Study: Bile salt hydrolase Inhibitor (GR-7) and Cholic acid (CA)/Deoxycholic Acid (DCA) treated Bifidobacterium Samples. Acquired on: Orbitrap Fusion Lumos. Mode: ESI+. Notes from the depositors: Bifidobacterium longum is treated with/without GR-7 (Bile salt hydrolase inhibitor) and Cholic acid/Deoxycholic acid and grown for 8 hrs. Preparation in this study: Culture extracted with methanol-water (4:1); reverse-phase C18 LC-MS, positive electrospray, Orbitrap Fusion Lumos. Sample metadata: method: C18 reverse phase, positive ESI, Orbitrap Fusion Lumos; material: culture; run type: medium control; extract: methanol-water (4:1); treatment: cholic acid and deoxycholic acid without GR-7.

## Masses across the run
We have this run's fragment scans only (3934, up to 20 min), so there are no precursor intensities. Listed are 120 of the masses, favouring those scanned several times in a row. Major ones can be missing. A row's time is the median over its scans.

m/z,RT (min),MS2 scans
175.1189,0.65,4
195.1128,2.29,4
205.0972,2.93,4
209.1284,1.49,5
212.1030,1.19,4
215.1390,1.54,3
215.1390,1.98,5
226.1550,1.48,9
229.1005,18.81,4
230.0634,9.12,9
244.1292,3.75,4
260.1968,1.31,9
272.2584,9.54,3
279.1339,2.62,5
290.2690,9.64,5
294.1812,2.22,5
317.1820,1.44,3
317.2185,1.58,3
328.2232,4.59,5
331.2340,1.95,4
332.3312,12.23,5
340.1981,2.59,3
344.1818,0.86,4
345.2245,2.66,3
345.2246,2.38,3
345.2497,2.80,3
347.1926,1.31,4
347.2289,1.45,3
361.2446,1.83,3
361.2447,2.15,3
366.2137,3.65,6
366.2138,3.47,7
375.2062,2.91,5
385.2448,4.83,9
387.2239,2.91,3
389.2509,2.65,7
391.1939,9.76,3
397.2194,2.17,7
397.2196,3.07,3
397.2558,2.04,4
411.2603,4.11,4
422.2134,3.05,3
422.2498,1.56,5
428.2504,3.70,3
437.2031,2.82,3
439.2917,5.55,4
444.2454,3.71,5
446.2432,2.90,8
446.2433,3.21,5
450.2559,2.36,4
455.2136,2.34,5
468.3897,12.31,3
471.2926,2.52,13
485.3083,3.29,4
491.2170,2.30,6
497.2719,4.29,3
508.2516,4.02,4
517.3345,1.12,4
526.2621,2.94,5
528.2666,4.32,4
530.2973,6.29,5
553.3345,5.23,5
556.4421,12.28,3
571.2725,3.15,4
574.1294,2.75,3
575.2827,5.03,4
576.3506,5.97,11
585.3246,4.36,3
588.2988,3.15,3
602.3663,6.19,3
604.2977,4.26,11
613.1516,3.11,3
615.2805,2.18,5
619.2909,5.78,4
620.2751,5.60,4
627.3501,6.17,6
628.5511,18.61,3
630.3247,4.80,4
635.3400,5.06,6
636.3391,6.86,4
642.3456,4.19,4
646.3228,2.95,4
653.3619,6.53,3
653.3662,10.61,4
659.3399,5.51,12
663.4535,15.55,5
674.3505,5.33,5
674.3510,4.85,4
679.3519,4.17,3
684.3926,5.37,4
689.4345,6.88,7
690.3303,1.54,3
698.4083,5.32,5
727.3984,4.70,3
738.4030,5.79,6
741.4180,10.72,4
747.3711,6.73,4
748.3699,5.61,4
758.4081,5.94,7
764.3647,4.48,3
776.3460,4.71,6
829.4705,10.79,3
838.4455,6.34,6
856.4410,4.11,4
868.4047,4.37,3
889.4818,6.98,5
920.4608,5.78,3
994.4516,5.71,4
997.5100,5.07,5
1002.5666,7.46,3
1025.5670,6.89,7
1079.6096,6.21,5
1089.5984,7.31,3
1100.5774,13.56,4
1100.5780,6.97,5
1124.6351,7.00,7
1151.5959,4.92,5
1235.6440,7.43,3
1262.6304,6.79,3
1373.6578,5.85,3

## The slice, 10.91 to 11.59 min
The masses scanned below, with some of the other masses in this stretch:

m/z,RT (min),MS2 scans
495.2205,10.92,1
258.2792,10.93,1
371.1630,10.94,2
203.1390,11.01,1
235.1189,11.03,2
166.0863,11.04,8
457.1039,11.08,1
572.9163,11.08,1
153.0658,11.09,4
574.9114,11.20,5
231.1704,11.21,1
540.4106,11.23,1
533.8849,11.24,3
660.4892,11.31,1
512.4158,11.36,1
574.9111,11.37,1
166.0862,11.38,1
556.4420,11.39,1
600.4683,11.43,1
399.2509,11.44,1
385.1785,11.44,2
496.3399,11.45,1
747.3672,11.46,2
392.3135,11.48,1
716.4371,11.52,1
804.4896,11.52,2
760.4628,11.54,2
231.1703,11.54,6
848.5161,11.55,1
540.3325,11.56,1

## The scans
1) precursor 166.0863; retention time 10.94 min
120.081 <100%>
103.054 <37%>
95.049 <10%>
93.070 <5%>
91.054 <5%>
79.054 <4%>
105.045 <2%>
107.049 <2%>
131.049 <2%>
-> C9H11NO2, seen as [M+H]+. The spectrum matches Phenylalanine, NC(Cc1ccccc1)C(=O)O (MSI level 2). Belongs to Organic acids and derivatives / Carboxylic acids and derivatives.
Peak assignments:
  79.054 C6H7+ (*c1ccccc1)
  91.054 C7H7+ benzyl/tropylium
  93.070 C7H9+ (*Cc1ccccc1)
  95.049 C6H7O+ (C3H5NO lost)
  103.054 C8H7+ (CH5NO2 lost)
  107.049 C7H7O+ (C2H5NO lost)
  120.081 C8H10N+ phenylalanine immonium

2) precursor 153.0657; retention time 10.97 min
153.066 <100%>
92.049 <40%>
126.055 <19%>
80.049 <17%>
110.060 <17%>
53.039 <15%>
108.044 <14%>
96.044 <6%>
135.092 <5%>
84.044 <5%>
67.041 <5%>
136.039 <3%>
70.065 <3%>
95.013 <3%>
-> [M+H]+ of C7H8N2O2; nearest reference O=c1ccn(C)cc1C(=N)O, or a close isomer. Belongs to Organoheterocyclic compounds / Pyridines and derivatives.
Peak assignments:
  53.039 C4H5+
  80.049 C5H6N+ (C2H3NO2 lost)
  84.044 C4H6NO+ (C3H3NO lost)
  92.049 C6H6N+ (CH3NO2 lost)
  95.013 C5H3O2+ (C2H6N2 lost)
  108.044 C6H6NO+ (CH3NO lost)
  136.039 C7H6NO2+ (NH3 lost)
  153.066 C7H9N2O2+ precursor

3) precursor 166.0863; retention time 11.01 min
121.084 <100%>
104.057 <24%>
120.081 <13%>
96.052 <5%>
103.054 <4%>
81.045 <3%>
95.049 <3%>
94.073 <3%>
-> Composition C9H12NO2+; not identified further. Some main peaks are unassigned, so the spectrum may be mixed.

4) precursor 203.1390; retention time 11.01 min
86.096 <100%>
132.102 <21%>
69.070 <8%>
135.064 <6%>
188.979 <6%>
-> Likely formula C9H18N2O3 ([M+H]+, ion C9H19N2O3+). Estimated probability 0.90. Likely class: Carboxylic acids and derivatives.
Peak assignments:
  69.070 C5H9+
  86.096 C5H12N+
  132.102 C6H14NO2+ (C3H5NO lost)

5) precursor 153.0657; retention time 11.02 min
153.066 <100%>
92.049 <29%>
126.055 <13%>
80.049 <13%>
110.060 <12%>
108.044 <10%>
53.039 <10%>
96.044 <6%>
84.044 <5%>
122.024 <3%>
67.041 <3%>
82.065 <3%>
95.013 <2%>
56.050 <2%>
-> [M+H]+ of C7H8N2O2: N1-Methyl-2-pyridone-5-carboxamide, Cn1cc(C(N)=O)ccc1=O, or an isomer much like it. Estimated probability 0.96. Likely class: Pyridines and derivatives.
Candidates for C7H8N2O2 [M+H]+, with the chance of each:
  N1-Methyl-2-pyridone-5-carboxamide, Cn1cc(C(N)=O)ccc1=O (48%)
  something else (52%)
Peak assignments:
  53.039 C4H5+
  56.050 C3H6N+ (C4H3NO2 lost)
  80.049 C5H6N+ (C2H3NO2 lost)
  82.065 C5H8N+ (C2HNO2 lost)
  84.044 C4H6NO+ (C3H3NO lost)
  92.049 C6H6N+ (CH3NO2 lost)
  95.013 C5H3O2+ (C2H6N2 lost)
  96.044 C5H6NO+ (C2H3NO lost)
  108.044 C6H6NO+ (CH3NO lost)
  110.060 C6H8NO+ (HNCO lost)
  122.024 C6H4NO2+ (CH5N lost)
  126.055 C6H8NO2+ (HCN lost)
  153.066 C7H9N2O2+ precursor

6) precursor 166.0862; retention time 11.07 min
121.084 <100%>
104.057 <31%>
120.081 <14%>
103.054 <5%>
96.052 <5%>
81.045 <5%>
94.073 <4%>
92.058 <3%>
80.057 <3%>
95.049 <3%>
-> Composition C9H12NO2+; not identified further. Some main peaks are unassigned, so the spectrum may be mixed.

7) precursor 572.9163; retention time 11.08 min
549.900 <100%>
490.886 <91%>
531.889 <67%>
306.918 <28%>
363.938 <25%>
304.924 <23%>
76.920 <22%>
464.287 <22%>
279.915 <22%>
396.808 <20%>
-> Likely inorganic or metal-containing ion. Estimated probability 0.65.

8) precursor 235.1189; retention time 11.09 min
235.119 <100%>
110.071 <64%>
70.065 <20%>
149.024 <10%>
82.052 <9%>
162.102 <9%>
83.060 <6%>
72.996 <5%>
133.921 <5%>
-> [M+H]+ of Cyclo(his-pro) (C11H14N4O2); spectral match. c1nc[nH]c1CC1NC(=O)C2CCCN2C1=O. Belongs to Carboxylic acids and derivatives.
Peak assignments:
  70.065 C4H8N+
  83.060 C4H7N2+
  110.071 C5H8N3+
  162.102 C9H12N3+ (C2H3NO2 lost)
  235.119 C11H15N4O2+ precursor

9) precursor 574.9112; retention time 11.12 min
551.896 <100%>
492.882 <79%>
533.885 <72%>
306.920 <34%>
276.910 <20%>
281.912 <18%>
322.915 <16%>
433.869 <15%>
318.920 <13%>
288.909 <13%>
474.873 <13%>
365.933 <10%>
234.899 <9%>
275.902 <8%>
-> Likely inorganic or metal-containing ion. Estimated probability 0.80.

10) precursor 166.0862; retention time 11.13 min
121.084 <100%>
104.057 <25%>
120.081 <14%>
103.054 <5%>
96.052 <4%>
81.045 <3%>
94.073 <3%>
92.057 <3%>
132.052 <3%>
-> Composition C9H12NO2+; not identified further. Some main peaks are unassigned, so the spectrum may be mixed.

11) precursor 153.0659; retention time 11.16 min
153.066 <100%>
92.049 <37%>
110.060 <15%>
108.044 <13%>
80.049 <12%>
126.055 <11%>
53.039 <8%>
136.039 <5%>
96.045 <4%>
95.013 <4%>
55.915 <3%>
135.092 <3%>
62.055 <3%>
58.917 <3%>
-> [M+H]+ of C7H8N2O2, probably N1-Methyl-4-pyridone-3-carboxamide, Cn1ccc(=O)c(C(N)=O)c1. Estimated probability 0.76. Likely class: Pyridines and derivatives.
Candidates for C7H8N2O2 [M+H]+, with the chance of each:
  N1-Methyl-4-pyridone-3-carboxamide, Cn1ccc(=O)c(C(N)=O)c1 (76%)
  N1-Methyl-2-pyridone-5-carboxamide, Cn1cc(C(N)=O)ccc1=O (19%)
  something else (5%)
Peak assignments:
  53.039 C4H5+
  80.049 C5H6N+ (C2H3NO2 lost)
  92.049 C6H6N+ (CH3NO2 lost)
  95.013 C5H3O2+ (C2H6N2 lost)
  96.045 C5H6NO+ (C2H3NO lost)
  108.044 C6H6NO+ (CH3NO lost)
  110.060 C6H8NO+ (HNCO lost)
  126.055 C6H8NO2+ (HCN lost)
  136.039 C7H6NO2+ (NH3 lost)
  153.066 C7H9N2O2+ precursor

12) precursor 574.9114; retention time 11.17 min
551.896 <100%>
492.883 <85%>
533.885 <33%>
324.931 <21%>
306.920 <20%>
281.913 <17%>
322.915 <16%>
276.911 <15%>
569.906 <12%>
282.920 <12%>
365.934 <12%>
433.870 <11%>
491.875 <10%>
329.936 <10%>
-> Likely inorganic or metal-containing ion. Estimated probability 0.80.

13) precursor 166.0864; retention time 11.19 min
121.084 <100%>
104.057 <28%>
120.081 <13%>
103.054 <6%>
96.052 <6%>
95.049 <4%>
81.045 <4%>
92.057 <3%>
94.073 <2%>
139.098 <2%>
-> Composition C9H12NO2+; not identified further. Some main peaks are unassigned, so the spectrum may be mixed.

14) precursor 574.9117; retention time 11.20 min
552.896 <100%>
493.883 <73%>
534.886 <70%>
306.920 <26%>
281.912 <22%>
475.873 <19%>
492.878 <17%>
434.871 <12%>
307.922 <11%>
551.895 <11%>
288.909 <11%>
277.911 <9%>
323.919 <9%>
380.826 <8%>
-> Likely inorganic or metal-containing ion. Estimated probability 0.80.

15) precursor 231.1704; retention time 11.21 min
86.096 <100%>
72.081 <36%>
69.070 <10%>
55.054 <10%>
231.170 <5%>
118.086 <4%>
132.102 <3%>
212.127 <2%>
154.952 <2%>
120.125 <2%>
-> Tentatively H-Ile-Val-OH, CCC(C)C(N)C(=O)NC(C(=O)O)C(C)C or a related isomer (C11H22N2O3, [M+H]+). Estimated probability 0.57. Likely class: Carboxylic acids and derivatives.
Candidates for C11H22N2O3 [M+H]+, with the chance of each:
  H-Ile-Val-OH, CCC(C)C(N)C(=O)NC(C(=O)O)C(C)C (29%)
  Leucylvaline, CC(C)CC(N)C(=O)NC(C(=O)O)C(C)C (6%)
  something else (65%)
Peak assignments:
  55.054 C4H7+
  69.070 C5H9+
  72.081 C4H10N+
  86.096 C5H12N+
  118.086 C5H12NO2+
  231.170 C11H23N2O3+ precursor

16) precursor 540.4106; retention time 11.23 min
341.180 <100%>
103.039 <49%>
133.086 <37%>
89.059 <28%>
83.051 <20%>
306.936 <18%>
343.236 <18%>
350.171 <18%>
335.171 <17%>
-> Likely formula C27H54O9 ([M+NH4]+, ion C27H58NO9+). Estimated probability 0.95. Likely class: Carboxylic acids and derivatives.
Candidates for C27H54O9 [M+NH4]+, with the chance of each:
  CCCCCCCCCCCCCOCCOCCOCCOCCOCCOCCOCC(=O)O (22%)
  something else (78%)
Peak assignments:
  89.059 C4H9O2+
  103.039 C4H7O3+
  133.086 C6H13O3+
  341.180 C14H29O9+

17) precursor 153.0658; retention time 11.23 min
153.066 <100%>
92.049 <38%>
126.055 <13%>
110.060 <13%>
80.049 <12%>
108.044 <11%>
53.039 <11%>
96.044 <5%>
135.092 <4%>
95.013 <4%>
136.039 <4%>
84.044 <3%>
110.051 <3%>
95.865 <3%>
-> [M+H]+ of C7H8N2O2; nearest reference Cn1ccc(=O)c(C(=N)O)c1, or a close isomer. Compound class: Organoheterocyclic compounds / Pyridines and derivatives.
Peak assignments:
  53.039 C4H5+
  80.049 C5H6N+ (C2H3NO2 lost)
  84.044 C4H6NO+ (C3H3NO lost)
  92.049 C6H6N+ (CH3NO2 lost)
  95.013 C5H3O2+ (C2H6N2 lost)
  108.044 C6H6NO+ (CH3NO lost)
  136.039 C7H6NO2+ (NH3 lost)
  153.066 C7H9N2O2+ precursor

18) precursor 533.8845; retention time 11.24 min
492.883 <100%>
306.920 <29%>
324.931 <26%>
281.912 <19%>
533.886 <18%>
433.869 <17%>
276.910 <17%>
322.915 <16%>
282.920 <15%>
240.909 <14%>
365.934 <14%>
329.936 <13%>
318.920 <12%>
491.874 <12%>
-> Likely inorganic or metal-containing ion. Estimated probability 0.80.

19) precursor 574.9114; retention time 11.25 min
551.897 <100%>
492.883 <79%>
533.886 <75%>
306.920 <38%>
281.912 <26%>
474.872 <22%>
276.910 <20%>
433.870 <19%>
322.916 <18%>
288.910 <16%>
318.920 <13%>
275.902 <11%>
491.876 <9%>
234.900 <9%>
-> Likely inorganic or metal-containing ion. Estimated probability 0.80.

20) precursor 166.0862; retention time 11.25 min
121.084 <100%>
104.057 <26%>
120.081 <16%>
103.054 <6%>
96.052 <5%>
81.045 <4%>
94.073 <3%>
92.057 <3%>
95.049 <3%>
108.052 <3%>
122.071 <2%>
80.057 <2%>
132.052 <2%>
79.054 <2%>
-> Composition C9H12NO2+; not identified further. Some main peaks are unassigned, so the spectrum may be mixed.

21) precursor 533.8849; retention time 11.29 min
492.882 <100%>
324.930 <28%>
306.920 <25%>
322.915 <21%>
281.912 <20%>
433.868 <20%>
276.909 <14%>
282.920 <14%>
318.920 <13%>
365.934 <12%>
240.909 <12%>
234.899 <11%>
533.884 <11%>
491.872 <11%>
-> Likely inorganic or metal-containing ion. Estimated probability 0.80.

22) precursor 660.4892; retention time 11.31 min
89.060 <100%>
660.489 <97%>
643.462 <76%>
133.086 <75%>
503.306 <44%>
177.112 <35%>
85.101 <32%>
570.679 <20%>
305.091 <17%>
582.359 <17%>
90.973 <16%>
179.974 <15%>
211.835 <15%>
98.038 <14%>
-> Likely formula C32H66O12 ([M+NH4]+, ion C32H70NO12+). Estimated probability 0.94. Likely class: Organooxygen compounds.
Candidates for C32H66O12 [M+NH4]+, with the chance of each:
  CCCCCCCCCCOCCOCCOCCOCCOCCOCCOCCOCCOCCOCCOCCO (44%)
  something else (56%)
Peak assignments:
  85.101 C6H13+
  89.060 C4H9O2+
  133.086 C6H13O3+
  177.112 C8H17O4+
  503.306 C22H47O12+
  643.462 C32H67O12+ (NH3 lost)
  660.489 C32H70NO12+ precursor

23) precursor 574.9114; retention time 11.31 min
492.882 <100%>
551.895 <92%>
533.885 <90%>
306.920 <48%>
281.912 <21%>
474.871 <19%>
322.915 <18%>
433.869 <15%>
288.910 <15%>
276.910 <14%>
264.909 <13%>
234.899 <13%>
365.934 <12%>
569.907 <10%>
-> Likely inorganic or metal-containing ion. Estimated probability 0.80.

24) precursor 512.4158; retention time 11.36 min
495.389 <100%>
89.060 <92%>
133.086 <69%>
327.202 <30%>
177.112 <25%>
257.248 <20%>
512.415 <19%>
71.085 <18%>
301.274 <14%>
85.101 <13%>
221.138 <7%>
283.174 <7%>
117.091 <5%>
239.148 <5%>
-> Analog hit: Polidocanol | CCCCCCCCCCCCOCCOCCOCCOCCOCCOCCOCCOCCOCCO | [M+NH4]+ | delta -88.0524 | -C4H8O2. Formula C26H54O8, [M+NH4]+. The scaffold is a hypothesis.
Peak assignments:
  71.085 C5H11+
  85.101 C6H13+
  89.060 C4H9O2+
  117.091 C6H13O2+
  133.086 C6H13O3+
  177.112 C8H17O4+
  221.138 C10H21O5+
  239.148 C10H23O6+
  257.248 C16H33O2+
  283.174 C12H27O7+
  327.202 C14H31O8+
  495.389 C26H55O8+ (NH3 lost)
  512.415 C26H58NO8+ precursor

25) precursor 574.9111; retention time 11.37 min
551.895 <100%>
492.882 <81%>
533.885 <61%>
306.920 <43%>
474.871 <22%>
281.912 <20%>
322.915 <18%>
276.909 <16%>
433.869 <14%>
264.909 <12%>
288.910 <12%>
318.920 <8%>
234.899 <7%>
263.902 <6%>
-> Likely inorganic or metal-containing ion. Estimated probability 0.80.

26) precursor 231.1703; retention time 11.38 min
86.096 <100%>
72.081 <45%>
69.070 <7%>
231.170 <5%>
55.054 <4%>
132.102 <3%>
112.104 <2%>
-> Tentatively H-Ile-Val-OH, CCC(C)C(N)C(=O)NC(C(=O)O)C(C)C or a related isomer (C11H22N2O3, [M+H]+). Estimated probability 0.57. Likely class: Carboxylic acids and derivatives.
Candidates for C11H22N2O3 [M+H]+, with the chance of each:
  H-Ile-Val-OH, CCC(C)C(N)C(=O)NC(C(=O)O)C(C)C (29%)
  Leucylvaline, CC(C)CC(N)C(=O)NC(C(=O)O)C(C)C (6%)
  something else (65%)
Peak assignments:
  55.054 C4H7+
  69.070 C5H9+
  72.081 C4H10N+
  86.096 C5H12N+
  231.170 C11H23N2O3+ precursor

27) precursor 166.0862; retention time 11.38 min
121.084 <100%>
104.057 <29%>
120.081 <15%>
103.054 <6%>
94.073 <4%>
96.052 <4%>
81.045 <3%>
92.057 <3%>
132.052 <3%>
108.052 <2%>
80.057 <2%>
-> Composition C9H12NO2+; not identified further. Some main peaks are unassigned, so the spectrum may be mixed.

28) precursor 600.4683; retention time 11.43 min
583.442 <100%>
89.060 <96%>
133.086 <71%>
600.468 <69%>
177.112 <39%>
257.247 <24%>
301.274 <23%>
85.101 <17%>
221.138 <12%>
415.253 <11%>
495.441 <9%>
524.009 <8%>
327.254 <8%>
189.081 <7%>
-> [M+NH4]+ of C30H62O10. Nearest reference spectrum Polidocanol, C(COCCOCCOCCOCCCCCCCCCCCC)OCCOCCOCCOCCOCCO; the fit is partial, so an isomer is as likely. Chain, branch and double-bond positions are not determined. (Organic oxygen compounds > Organooxygen compounds).
Peak assignments:
  85.101 C6H13+
  89.060 C4H9O2+
  133.086 C6H13O3+
  177.112 C8H17O4+
  257.247 C16H33O2+
  301.274 C18H37O3+
  583.442 C30H63O10+ (NH3 lost)
  600.468 C30H66NO10+ precursor

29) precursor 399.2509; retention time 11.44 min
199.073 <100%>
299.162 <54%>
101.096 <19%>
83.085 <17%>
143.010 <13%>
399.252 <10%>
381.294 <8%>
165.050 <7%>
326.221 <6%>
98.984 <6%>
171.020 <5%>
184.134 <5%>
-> Putatively Tri(butoxyethyl)phosphate (C18H39O7P, [M+H]+): CCCCOCCOP(=O)(OCCOCCCC)OCCOCCCC. Compound class: Organic phosphoric acids and derivatives.
Peak assignments:
  83.085 C6H11+
  98.984 H4O4P+
  101.096 C6H13O+ (*CCOCCCC)
  143.010 C2H8O5P+
  199.073 C6H16O5P+
  299.162 C12H28O6P+ (*OP(=O)(OCCOCCCC)OCCOCCCC)
  399.252 C18H40O7P+ precursor

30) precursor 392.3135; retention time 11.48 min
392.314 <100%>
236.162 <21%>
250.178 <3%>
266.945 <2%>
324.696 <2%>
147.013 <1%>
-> Best ion formula, uncertain: C22H43NNaO3+. Estimated probability 0.68.
Peak assignments:
  236.162 C12H23NNaO2+
  250.178 C13H25NNaO2+
  392.314 C22H43NNaO3+ precursor

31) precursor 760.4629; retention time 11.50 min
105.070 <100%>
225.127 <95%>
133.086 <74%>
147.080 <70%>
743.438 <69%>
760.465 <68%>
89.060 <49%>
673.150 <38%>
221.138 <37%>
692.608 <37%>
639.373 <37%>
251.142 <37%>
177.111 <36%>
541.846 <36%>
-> Small ions: 133.086 C6H13O3+, 105.070 C8H9+, 89.060 C4H9O2+.

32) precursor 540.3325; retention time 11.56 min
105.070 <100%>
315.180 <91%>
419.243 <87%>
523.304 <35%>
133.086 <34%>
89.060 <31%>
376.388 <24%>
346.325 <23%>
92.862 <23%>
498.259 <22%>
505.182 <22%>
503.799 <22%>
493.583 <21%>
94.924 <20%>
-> Small ions: 133.086 C6H13O3+, 105.070 C8H9+, 89.060 C4H9O2+.

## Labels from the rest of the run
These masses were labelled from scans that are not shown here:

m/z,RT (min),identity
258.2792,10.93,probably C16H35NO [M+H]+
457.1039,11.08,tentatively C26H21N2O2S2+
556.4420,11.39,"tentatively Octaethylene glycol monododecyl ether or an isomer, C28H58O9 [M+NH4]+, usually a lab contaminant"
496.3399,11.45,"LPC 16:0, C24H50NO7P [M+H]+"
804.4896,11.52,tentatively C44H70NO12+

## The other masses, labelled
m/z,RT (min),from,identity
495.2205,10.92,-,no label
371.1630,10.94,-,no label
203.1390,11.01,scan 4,probably C9H18N2O3 [M+H]+
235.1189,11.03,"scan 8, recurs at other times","putatively Cyclo(his-pro), C11H14N4O2 [M+H]+ (perhaps background, or a peak's tail)"
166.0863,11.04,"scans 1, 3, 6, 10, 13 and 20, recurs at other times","putatively Phenylalanine, C9H11NO2 [M+H]+ (perhaps background, or a peak's tail)"
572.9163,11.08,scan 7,probably an inorganic or metal-containing ion
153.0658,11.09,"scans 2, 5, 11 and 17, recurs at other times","N1-Methyl-2-pyridone-5-carboxamide or an isomer, C7H8N2O2 [M+H]+ (perhaps background, or a peak's tail)"
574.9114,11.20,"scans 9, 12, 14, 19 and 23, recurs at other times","probably an inorganic or metal-containing ion (perhaps background, or a peak's tail)"
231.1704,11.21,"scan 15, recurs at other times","tentatively H-Ile-Val-OH or an isomer, C11H22N2O3 [M+H]+ (perhaps background, or a peak's tail)"
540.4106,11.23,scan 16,probably C27H54O9 [M+NH4]+
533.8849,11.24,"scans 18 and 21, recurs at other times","probably an inorganic or metal-containing ion (perhaps background, or a peak's tail)"
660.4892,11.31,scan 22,probably C32H66O12 [M+NH4]+
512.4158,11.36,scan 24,probably C26H54O8 [M+NH4]+
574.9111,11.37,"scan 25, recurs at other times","probably an inorganic or metal-containing ion (perhaps background, or a peak's tail)"
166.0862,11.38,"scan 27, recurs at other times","probably C9H12NO2+ (the spectrum may be mixed) (perhaps background, or a peak's tail)"
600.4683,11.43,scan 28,"tentatively Polidocanol or an isomer, C30H62O10 [M+NH4]+, usually a lab contaminant"
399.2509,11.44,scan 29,"putatively Tri(butoxyethyl)phosphate, C18H39O7P [M+H]+, usually a lab contaminant"
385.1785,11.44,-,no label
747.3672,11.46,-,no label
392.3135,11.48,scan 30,tentatively C22H43NNaO3+
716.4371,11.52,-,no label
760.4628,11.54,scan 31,no label
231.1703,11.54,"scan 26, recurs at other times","tentatively H-Ile-Val-OH or an isomer, C11H22N2O3 [M+H]+ (perhaps background, or a peak's tail)"
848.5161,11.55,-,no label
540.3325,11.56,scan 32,no label